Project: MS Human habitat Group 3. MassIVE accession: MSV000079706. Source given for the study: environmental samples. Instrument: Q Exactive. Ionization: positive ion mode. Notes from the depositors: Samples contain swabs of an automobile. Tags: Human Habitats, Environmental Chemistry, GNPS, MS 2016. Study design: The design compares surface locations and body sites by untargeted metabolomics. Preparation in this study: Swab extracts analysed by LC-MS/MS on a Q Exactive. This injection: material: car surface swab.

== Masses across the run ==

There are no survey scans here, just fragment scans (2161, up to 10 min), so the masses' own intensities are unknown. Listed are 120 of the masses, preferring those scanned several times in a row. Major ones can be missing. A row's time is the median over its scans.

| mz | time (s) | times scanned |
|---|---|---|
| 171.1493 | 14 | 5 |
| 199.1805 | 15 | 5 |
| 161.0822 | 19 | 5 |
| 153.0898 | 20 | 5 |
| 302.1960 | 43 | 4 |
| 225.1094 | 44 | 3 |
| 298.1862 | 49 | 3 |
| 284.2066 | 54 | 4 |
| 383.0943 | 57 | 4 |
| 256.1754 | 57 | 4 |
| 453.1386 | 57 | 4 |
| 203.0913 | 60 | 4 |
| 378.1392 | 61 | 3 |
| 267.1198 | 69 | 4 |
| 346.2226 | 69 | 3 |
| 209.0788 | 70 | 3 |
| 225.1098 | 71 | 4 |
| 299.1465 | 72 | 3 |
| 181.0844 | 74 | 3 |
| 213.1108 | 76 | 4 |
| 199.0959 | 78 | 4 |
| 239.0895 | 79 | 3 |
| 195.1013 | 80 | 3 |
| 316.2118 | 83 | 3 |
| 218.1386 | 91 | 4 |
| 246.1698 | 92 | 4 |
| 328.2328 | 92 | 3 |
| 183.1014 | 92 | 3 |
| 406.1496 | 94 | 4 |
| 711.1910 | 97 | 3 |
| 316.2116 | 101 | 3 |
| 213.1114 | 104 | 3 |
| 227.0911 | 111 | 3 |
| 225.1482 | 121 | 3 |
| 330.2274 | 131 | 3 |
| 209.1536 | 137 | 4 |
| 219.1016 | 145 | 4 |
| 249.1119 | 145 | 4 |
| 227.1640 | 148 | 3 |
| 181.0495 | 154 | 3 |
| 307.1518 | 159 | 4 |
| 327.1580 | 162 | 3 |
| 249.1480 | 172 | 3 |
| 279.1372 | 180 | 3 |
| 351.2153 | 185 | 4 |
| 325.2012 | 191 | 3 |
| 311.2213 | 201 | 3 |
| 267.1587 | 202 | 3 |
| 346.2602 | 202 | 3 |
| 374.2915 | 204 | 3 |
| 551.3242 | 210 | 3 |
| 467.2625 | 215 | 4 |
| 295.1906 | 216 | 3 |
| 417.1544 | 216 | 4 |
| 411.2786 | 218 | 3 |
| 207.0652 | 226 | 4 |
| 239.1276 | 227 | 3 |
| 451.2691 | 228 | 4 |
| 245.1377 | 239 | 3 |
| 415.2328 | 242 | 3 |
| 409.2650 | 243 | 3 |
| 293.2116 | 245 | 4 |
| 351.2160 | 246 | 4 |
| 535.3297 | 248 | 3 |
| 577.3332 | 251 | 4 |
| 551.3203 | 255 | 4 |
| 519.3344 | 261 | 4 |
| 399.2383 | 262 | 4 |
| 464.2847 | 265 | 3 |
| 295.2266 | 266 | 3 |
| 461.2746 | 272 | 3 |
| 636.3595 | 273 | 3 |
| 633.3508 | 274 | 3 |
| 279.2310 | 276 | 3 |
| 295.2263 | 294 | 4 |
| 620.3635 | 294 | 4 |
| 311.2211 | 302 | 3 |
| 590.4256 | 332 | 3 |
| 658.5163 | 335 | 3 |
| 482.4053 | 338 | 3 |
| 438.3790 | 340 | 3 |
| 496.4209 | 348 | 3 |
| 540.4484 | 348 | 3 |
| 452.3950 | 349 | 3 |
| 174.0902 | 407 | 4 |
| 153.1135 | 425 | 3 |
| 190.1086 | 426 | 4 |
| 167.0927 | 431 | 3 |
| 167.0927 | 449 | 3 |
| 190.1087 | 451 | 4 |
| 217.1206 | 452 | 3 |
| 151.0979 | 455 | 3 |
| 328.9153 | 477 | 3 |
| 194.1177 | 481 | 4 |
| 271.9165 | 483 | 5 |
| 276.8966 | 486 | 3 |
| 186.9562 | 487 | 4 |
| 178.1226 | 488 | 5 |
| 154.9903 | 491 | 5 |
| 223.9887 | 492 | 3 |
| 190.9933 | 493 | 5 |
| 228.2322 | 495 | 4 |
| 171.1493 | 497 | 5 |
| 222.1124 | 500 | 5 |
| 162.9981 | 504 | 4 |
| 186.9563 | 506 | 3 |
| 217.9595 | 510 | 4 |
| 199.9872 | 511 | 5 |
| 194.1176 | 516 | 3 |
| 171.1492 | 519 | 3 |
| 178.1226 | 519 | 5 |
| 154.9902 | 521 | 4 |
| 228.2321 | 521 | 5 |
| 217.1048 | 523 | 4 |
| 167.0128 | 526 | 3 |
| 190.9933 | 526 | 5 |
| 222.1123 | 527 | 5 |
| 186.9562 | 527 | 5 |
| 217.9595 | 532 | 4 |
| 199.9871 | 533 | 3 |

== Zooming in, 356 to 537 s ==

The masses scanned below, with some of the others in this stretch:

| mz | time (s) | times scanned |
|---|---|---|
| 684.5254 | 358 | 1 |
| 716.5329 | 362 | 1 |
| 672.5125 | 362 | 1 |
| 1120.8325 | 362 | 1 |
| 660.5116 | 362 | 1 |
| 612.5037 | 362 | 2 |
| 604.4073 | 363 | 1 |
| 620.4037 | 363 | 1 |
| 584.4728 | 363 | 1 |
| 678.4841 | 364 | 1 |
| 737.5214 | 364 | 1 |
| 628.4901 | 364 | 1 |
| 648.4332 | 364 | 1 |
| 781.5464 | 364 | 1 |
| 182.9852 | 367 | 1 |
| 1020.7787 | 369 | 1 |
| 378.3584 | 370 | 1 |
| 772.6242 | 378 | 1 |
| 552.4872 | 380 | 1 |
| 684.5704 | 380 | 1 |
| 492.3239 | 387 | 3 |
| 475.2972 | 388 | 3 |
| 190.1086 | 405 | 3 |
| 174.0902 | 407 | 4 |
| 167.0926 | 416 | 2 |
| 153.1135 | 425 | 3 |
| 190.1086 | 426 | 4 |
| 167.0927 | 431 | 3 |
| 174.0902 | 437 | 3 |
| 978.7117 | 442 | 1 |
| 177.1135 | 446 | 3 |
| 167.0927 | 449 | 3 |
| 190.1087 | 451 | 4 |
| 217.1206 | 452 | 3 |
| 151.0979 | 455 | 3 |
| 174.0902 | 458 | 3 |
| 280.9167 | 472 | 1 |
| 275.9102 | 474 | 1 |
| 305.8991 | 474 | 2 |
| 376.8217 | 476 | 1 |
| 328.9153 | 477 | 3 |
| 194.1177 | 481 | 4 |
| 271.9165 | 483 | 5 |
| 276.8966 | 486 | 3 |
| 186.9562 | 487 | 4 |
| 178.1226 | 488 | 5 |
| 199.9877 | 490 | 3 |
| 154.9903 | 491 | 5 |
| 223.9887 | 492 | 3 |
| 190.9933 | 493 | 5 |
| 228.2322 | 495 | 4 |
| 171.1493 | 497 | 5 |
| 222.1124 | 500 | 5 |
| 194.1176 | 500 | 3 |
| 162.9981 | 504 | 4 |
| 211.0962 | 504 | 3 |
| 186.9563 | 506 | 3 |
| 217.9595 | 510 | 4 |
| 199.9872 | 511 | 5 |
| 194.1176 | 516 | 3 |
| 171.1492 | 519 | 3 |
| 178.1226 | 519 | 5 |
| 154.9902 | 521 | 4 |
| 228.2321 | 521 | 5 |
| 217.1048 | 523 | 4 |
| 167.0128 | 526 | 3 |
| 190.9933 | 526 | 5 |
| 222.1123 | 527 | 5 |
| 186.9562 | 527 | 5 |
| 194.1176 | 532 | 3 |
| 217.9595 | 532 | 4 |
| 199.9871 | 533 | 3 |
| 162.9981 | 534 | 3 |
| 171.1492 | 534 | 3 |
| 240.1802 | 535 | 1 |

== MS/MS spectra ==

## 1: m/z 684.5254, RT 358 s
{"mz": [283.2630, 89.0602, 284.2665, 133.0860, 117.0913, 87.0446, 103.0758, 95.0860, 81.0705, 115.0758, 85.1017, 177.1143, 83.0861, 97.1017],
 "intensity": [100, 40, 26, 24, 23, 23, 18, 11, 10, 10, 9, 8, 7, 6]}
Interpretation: Tentatively CCCCCCCCCCCCCCCC(=O)OCCOCCOCCOCCOCCOCCOCCOCCOCCOC or a related isomer (C35H70O11, [M+NH4]+). (p = 0.59).
Fragment ions:
  m/z 81.0705 C6H9+
  m/z 83.0861 C6H11+
  m/z 85.1017 C6H13+
  m/z 87.0446 C4H7O2+
  m/z 89.0602 C4H9O2+
  m/z 95.0860 C7H11+
  m/z 97.1017 C7H13+
  m/z 103.0758 C5H11O2+
  m/z 115.0758 C6H11O2+
  m/z 117.0913 C6H13O2+
  m/z 133.0860 C6H13O3+
  m/z 283.2630 C18H35O2+

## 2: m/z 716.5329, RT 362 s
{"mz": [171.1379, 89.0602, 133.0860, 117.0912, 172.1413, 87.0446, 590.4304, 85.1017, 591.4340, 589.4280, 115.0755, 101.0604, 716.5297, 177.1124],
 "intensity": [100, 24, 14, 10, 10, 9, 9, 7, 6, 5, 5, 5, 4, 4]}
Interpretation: By mass alone: 133.0860 C6H13O3+, 117.0912 C6H13O2+, 115.0755 C6H11O2+, 89.0602 C4H9O2+, 87.0446 C4H7O2+, 85.1017 C6H13+. Candidate ion formulas, none certain: C39H74NO10+ 0.10.

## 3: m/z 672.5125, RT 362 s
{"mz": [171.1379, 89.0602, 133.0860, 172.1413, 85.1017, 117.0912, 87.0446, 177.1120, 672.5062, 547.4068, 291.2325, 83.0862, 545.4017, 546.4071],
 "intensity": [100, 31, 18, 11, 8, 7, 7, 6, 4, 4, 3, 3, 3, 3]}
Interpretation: By mass alone: 133.0860 C6H13O3+, 117.0912 C6H13O2+, 89.0602 C4H9O2+, 87.0446 C4H7O2+, 85.1017 C6H13+.

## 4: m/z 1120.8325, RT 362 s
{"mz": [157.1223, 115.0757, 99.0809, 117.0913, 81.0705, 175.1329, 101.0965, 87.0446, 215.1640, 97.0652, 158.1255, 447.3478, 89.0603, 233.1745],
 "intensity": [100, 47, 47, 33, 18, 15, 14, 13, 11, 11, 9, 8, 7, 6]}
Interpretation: By mass alone: 157.1223 C9H17O2+, 117.0913 C6H13O2+, 115.0757 C6H11O2+, 101.0965 C6H13O+, 99.0809 C6H11O+, 97.0652 C6H9O+, 89.0603 C4H9O2+, 87.0446 C4H7O2+, 81.0705 C6H9+.

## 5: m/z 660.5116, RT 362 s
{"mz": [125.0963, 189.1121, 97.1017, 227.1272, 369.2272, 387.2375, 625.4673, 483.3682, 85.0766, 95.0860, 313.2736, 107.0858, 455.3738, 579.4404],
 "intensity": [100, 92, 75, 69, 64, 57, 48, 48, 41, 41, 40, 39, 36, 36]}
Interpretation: By mass alone: 107.0858 C8H11+, 97.1017 C7H13+, 95.0860 C7H11+, 85.0766 C4H9N2+.

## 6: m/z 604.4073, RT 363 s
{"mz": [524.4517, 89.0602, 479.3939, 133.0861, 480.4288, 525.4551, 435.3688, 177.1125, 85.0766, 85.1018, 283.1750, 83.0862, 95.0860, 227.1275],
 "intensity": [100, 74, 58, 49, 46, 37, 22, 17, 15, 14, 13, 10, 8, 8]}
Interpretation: Best ion formula, uncertain: C28H62NO10S+. The call may need more than this one scan. (p = 0.52).
Ranked candidates for C28H58O10S [M+NH4]+:
  30% CCCCCCCCCCCCCCCCOCCOCCOCCOCCOCCOCCOS(=O)(=O)O
  70% something else
Fragment ions:
  m/z 83.0862 C6H11+
  m/z 85.1018 C6H13+
  m/z 89.0602 C4H9O2+
  m/z 95.0860 C7H11+
  m/z 133.0861 C6H13O3+
  m/z 177.1125 C8H17O4+
  m/z 227.1275 C12H19O4+
  m/z 283.1750 C12H27O7+
  m/z 435.3688 C24H51O6+
  m/z 479.3939 C26H55O7+

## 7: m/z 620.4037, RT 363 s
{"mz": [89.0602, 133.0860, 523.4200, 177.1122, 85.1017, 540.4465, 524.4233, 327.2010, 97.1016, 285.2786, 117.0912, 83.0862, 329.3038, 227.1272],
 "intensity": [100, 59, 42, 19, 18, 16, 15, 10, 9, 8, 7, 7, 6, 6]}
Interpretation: [M+NH4]+ of C28H58O11S; probably CCCCCCCCCCCCCCOCCOCCOCCOCCOCCOCCOCCOS(=O)(=O)O or a near isomer. (p = 0.71). Class: Organic sulfuric acids and derivatives.
Fragment ions:
  m/z 83.0862 C6H11+
  m/z 85.1017 C6H13+
  m/z 89.0602 C4H9O2+
  m/z 97.1016 C7H13+
  m/z 117.0912 C6H13O2+
  m/z 133.0860 C6H13O3+
  m/z 177.1122 C8H17O4+
  m/z 227.1272 C12H19O4+
  m/z 285.2786 C18H37O2+
  m/z 327.2010 C14H31O8+
  m/z 523.4200 C28H59O8+

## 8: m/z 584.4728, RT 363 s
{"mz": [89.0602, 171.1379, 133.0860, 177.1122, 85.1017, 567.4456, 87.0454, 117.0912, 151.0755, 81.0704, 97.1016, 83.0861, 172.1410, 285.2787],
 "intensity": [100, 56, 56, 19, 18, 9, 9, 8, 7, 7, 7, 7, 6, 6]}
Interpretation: C30H66NO9+; most likely C30H62O9 as [M+NH4]+. No structure assigned. (p = 0.75). Class: Organooxygen compounds.
Ranked candidates for C30H62O9 [M+NH4]+:
  48% CCCCCCCCCCCCCCOCCOCCOCCOCCOCCOCCOCCOCCO
  52% something else
Fragment ions:
  m/z 81.0704 C6H9+
  m/z 83.0861 C6H11+
  m/z 85.1017 C6H13+
  m/z 89.0602 C4H9O2+
  m/z 97.1016 C7H13+
  m/z 117.0912 C6H13O2+
  m/z 133.0860 C6H13O3+
  m/z 151.0755 C9H11O2+
  m/z 171.1379 C10H19O2+
  m/z 177.1122 C8H17O4+
  m/z 285.2787 C18H37O2+
  m/z 567.4456 C30H63O9+

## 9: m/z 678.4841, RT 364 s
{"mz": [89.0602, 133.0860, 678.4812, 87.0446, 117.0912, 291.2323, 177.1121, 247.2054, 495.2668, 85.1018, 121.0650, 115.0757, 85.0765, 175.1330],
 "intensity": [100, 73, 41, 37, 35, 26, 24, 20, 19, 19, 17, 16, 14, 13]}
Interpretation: By mass alone: 133.0860 C6H13O3+, 121.0650 C8H9O+, 117.0912 C6H13O2+, 115.0757 C6H11O2+, 89.0602 C4H9O2+, 87.0446 C4H7O2+, 85.1018 C6H13+, 85.0765 C4H9N2+.

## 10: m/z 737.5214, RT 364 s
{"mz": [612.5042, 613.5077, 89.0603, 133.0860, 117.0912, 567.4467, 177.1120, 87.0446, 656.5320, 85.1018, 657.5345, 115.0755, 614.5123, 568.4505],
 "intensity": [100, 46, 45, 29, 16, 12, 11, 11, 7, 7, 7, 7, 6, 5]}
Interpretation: By mass alone: 133.0860 C6H13O3+, 117.0912 C6H13O2+, 115.0755 C6H11O2+, 89.0603 C4H9O2+, 87.0446 C4H7O2+, 85.1018 C6H13+.

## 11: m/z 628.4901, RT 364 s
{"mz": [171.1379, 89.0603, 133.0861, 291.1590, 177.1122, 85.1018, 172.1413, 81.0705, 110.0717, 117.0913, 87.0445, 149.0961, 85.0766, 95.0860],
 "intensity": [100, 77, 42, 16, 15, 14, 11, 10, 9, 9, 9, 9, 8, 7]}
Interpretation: By mass alone: 171.1379 C10H19O2+, 133.0861 C6H13O3+, 117.0913 C6H13O2+, 95.0860 C7H11+, 89.0603 C4H9O2+, 87.0445 C4H7O2+, 85.1018 C6H13+, 85.0766 C4H9N2+, 81.0705 C6H9+.

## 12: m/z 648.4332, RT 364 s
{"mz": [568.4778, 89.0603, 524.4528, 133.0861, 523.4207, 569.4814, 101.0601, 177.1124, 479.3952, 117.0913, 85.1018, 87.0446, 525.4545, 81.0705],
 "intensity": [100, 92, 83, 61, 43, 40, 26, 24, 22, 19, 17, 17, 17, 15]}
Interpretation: Best ion formula, uncertain: C33H62NO11+. The call may need more than this one scan. (p = 0.64).
Fragment ions:
  m/z 81.0705 C6H9+
  m/z 85.1018 C6H13+
  m/z 87.0446 C4H7O2+
  m/z 89.0603 C4H9O2+
  m/z 101.0601 C5H9O2+
  m/z 117.0913 C6H13O2+
  m/z 133.0861 C6H13O3+
  m/z 177.1124 C8H17O4+
  m/z 479.3952 C26H55O7+
  m/z 523.4207 C28H59O8+

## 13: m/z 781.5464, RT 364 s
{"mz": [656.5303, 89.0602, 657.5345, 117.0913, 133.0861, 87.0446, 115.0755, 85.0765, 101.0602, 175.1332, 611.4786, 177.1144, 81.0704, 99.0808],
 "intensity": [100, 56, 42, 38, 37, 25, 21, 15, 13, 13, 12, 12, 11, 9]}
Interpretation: By mass alone: 133.0861 C6H13O3+, 117.0913 C6H13O2+, 115.0755 C6H11O2+, 101.0602 C5H9O2+, 99.0808 C6H11O+, 89.0602 C4H9O2+, 87.0446 C4H7O2+, 85.0765 C4H9N2+, 81.0704 C6H9+.

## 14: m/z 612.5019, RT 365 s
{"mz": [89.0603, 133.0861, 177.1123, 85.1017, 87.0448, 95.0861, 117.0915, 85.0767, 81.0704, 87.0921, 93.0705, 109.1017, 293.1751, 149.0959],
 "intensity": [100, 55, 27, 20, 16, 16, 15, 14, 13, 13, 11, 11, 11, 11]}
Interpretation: C32H70NO9+; most likely C32H66O9 as [M+NH4]+. No structure assigned. (p = 0.86). Class: Organooxygen compounds. This scan alone may not settle the call.
Ranked candidates for C32H66O9 [M+NH4]+:
  43% CCCCCCCCCCCCCCCCOCCOCCOCCOCCOCCOCCOCCOCCO
  57% something else
Fragment ions:
  m/z 81.0704 C6H9+
  m/z 85.1017 C6H13+
  m/z 87.0448 C4H7O2+
  m/z 93.0705 C7H9+
  m/z 95.0861 C7H11+
  m/z 109.1017 C8H13+
  m/z 117.0915 C6H13O2+
  m/z 293.1751 C17H25O4+

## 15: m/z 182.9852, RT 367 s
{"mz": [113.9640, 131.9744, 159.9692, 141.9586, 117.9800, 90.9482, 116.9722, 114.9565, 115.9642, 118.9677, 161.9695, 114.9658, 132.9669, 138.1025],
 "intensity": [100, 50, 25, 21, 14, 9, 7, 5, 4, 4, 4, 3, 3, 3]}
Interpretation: Likely inorganic or metal-containing ion. (p = 0.80)

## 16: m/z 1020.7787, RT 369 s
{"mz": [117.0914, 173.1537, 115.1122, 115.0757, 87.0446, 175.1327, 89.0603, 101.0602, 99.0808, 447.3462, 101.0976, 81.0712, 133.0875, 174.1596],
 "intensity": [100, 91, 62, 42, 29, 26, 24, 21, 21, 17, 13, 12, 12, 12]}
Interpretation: Best ion formula, uncertain: C52H110NO17+. (p = 0.64).
Ranked candidates for C52H106O17 [M+NH4]+:
  48% CCCCOCC(C)OCC(C)OCC(C)OCC(C)OCC(C)OCC(C)OCC(C)OCC(C)OCC(C)OCC(C)OCC(C)OCC(C)OCC(C)OCC(C)OCC(C)OCC(C)O
  52% something else
Fragment ions:
  m/z 87.0446 C4H7O2+
  m/z 89.0603 C4H9O2+
  m/z 99.0808 C6H11O+
  m/z 101.0602 C5H9O2+
  m/z 115.0757 C6H11O2+
  m/z 115.1122 C7H15O+
  m/z 117.0914 C6H13O2+
  m/z 173.1537 C10H21O2+
  m/z 175.1327 C9H19O3+
  m/z 447.3462 C28H47O4+

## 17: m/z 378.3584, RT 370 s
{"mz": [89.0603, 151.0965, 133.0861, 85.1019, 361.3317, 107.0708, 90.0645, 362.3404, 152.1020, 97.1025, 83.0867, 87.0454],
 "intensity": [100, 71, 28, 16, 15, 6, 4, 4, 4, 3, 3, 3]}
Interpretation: Tentatively 2-[2-(2-pentadecoxyethoxy)ethoxy]ethanol, CCCCCCCCCCCCCCCOCCOCCOCCO or a related isomer (C21H44O4, [M+NH4]+). (p = 0.66). Class: Organooxygen compounds.
Fragment ions:
  m/z 85.1019 C6H13+
  m/z 107.0708 C4H11O3+
  m/z 151.0965 C6H15O4+
  m/z 361.3317 C21H45O4+

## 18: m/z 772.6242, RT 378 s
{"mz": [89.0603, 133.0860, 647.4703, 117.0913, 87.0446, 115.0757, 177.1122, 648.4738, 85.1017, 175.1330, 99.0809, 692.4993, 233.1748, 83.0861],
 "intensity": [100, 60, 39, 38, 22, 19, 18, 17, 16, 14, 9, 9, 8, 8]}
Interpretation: By mass alone: 133.0860 C6H13O3+, 117.0913 C6H13O2+, 115.0757 C6H11O2+, 99.0809 C6H11O+, 89.0603 C4H9O2+, 87.0446 C4H7O2+, 85.1017 C6H13+, 83.0861 C6H11+.

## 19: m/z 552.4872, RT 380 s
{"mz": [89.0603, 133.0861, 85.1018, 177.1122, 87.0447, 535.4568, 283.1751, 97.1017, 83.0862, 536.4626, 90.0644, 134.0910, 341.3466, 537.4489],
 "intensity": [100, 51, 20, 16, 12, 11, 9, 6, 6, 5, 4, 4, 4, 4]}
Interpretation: By mass alone: 133.0861 C6H13O3+, 97.1017 C7H13+, 89.0603 C4H9O2+, 87.0447 C4H7O2+, 85.1018 C6H13+, 83.0862 C6H11+.

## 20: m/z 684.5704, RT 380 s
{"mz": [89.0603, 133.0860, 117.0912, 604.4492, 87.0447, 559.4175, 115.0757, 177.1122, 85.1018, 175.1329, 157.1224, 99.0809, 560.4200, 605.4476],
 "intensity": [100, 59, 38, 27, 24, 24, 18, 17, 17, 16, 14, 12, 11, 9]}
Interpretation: By mass alone: 157.1224 C9H17O2+, 133.0860 C6H13O3+, 117.0912 C6H13O2+, 115.0757 C6H11O2+, 99.0809 C6H11O+, 89.0603 C4H9O2+, 87.0447 C4H7O2+, 85.1018 C6H13+.

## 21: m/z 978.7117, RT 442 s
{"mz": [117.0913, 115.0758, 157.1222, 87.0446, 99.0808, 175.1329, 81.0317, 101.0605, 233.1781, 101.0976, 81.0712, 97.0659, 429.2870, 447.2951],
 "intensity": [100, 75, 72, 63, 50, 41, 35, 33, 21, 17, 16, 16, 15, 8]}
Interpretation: By mass alone: 157.1222 C9H17O2+, 117.0913 C6H13O2+, 115.0758 C6H11O2+, 101.0605 C5H9O2+, 99.0808 C6H11O+, 87.0446 C4H7O2+.

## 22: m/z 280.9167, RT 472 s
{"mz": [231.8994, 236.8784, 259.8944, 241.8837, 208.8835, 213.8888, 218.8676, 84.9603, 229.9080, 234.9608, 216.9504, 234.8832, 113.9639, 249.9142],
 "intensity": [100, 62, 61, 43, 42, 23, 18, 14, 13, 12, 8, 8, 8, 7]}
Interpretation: Likely inorganic or metal-containing ion. (p = 0.80)

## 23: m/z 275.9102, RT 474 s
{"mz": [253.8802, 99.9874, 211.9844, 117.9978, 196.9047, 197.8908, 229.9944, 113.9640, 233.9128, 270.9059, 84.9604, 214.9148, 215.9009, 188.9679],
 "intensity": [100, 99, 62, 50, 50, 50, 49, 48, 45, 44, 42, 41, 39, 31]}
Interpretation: Likely inorganic or metal-containing ion. (p = 0.80)

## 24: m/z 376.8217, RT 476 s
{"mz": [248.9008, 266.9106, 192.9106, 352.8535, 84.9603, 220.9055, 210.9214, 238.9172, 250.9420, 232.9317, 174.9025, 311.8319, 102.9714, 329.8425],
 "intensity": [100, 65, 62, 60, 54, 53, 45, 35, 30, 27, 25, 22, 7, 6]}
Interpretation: Likely inorganic or metal-containing ion. (p = 0.80)

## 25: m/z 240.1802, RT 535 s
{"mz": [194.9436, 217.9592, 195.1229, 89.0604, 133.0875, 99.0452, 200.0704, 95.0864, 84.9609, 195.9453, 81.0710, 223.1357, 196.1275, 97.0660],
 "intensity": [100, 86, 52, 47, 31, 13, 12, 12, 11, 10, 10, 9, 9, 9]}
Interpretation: C10H26NO5+; most likely C10H22O5 as [M+NH4]+. No structure assigned. Some main peaks are unassigned, so the spectrum may be mixed.

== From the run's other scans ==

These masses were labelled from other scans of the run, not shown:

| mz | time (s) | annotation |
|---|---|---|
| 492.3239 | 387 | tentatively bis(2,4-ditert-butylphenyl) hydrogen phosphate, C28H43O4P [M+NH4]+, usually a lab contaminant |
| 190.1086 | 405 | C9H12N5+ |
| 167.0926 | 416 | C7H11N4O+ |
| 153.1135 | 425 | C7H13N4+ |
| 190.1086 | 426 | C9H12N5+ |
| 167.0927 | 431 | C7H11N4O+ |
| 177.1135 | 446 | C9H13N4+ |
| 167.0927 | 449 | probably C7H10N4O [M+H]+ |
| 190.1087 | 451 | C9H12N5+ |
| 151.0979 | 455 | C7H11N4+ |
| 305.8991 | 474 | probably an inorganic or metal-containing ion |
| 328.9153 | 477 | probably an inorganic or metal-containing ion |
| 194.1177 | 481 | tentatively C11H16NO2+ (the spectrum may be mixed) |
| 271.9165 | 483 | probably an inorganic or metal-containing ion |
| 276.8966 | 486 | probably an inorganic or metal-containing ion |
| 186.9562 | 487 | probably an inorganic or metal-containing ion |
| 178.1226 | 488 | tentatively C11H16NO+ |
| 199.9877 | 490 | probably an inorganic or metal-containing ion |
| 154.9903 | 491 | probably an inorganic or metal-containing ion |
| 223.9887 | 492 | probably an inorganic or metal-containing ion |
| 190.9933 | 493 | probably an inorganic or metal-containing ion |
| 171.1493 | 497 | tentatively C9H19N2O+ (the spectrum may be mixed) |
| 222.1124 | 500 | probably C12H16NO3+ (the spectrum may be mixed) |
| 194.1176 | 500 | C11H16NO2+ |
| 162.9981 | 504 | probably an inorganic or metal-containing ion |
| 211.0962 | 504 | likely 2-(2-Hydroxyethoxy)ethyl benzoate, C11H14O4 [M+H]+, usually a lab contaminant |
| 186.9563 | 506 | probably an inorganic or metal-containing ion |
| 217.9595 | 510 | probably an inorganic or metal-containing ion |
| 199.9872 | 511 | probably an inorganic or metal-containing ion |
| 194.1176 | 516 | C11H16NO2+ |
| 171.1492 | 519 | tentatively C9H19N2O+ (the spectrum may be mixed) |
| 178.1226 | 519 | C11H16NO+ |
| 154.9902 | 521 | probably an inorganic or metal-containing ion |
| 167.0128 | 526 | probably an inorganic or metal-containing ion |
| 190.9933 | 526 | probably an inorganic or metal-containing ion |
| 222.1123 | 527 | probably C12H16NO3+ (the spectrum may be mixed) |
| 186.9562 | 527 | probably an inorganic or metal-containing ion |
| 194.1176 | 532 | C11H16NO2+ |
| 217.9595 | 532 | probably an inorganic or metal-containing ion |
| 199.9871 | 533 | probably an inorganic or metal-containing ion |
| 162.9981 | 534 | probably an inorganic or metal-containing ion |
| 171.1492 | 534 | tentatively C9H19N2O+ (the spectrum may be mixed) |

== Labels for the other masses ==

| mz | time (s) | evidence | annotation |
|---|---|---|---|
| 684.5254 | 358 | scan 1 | tentatively CCCCCCCCCCCCCCCC(=O)OCCOCCOCCOCCOCCOCCOCCOCCOCCOC or an isomer, C35H70O11 [M+NH4]+, usually a lab contaminant |
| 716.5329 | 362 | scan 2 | unknown |
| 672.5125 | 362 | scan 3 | unknown |
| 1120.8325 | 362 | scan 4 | unknown |
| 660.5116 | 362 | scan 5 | unknown |
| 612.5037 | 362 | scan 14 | probably C32H66O9 [M+NH4]+, in a PEG-type series, so probably a contaminant |
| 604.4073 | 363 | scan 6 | tentatively C28H62NO10S+ |
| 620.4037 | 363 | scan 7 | likely CCCCCCCCCCCCCCOCCOCCOCCOCCOCCOCCOCCOS(=O)(=O)O or an isomer, C28H58O11S [M+NH4]+, usually a lab contaminant |
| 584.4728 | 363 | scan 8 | probably C30H62O9 [M+NH4]+, in a PEG-type series, so probably a contaminant |
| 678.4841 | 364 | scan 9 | unknown |
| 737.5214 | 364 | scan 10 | unknown |
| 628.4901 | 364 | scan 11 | unknown |
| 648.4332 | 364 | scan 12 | tentatively C33H62NO11+ |
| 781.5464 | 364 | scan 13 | unknown |
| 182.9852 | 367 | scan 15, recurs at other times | probably an inorganic or metal-containing ion (perhaps background, or a peak's tail) |
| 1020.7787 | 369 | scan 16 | tentatively C52H110NO17+ |
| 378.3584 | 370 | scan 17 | tentatively 2-[2-(2-pentadecoxyethoxy)ethoxy]ethanol or an isomer, C21H44O4 [M+NH4]+, usually a lab contaminant |
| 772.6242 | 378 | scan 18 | unknown |
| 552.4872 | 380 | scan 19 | unknown |
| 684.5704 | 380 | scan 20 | unknown |
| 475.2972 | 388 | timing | probably [M+H]+ of the molecule that gives 492.3239 (C28H43O4P), usually a lab contaminant |
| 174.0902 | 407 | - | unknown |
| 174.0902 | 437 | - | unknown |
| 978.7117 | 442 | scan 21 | unknown |
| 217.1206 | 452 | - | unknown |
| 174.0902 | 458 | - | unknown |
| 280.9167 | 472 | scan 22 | probably an inorganic or metal-containing ion |
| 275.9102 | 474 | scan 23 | probably an inorganic or metal-containing ion |
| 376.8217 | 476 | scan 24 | probably an inorganic or metal-containing ion |
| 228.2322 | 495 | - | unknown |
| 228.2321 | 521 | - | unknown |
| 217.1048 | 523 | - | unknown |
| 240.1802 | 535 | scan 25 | probably C10H22O5 [M+NH4]+ (the spectrum may be mixed) |

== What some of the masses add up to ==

- At 387 s, 2 masses probably come from one molecule, tentatively bis(2,4-ditert-butylphenyl) hydrogen phosphate (C28H43O4P), usually a lab contaminant: 492.3239 [M+NH4]+ and 475.2972 [M+H]+.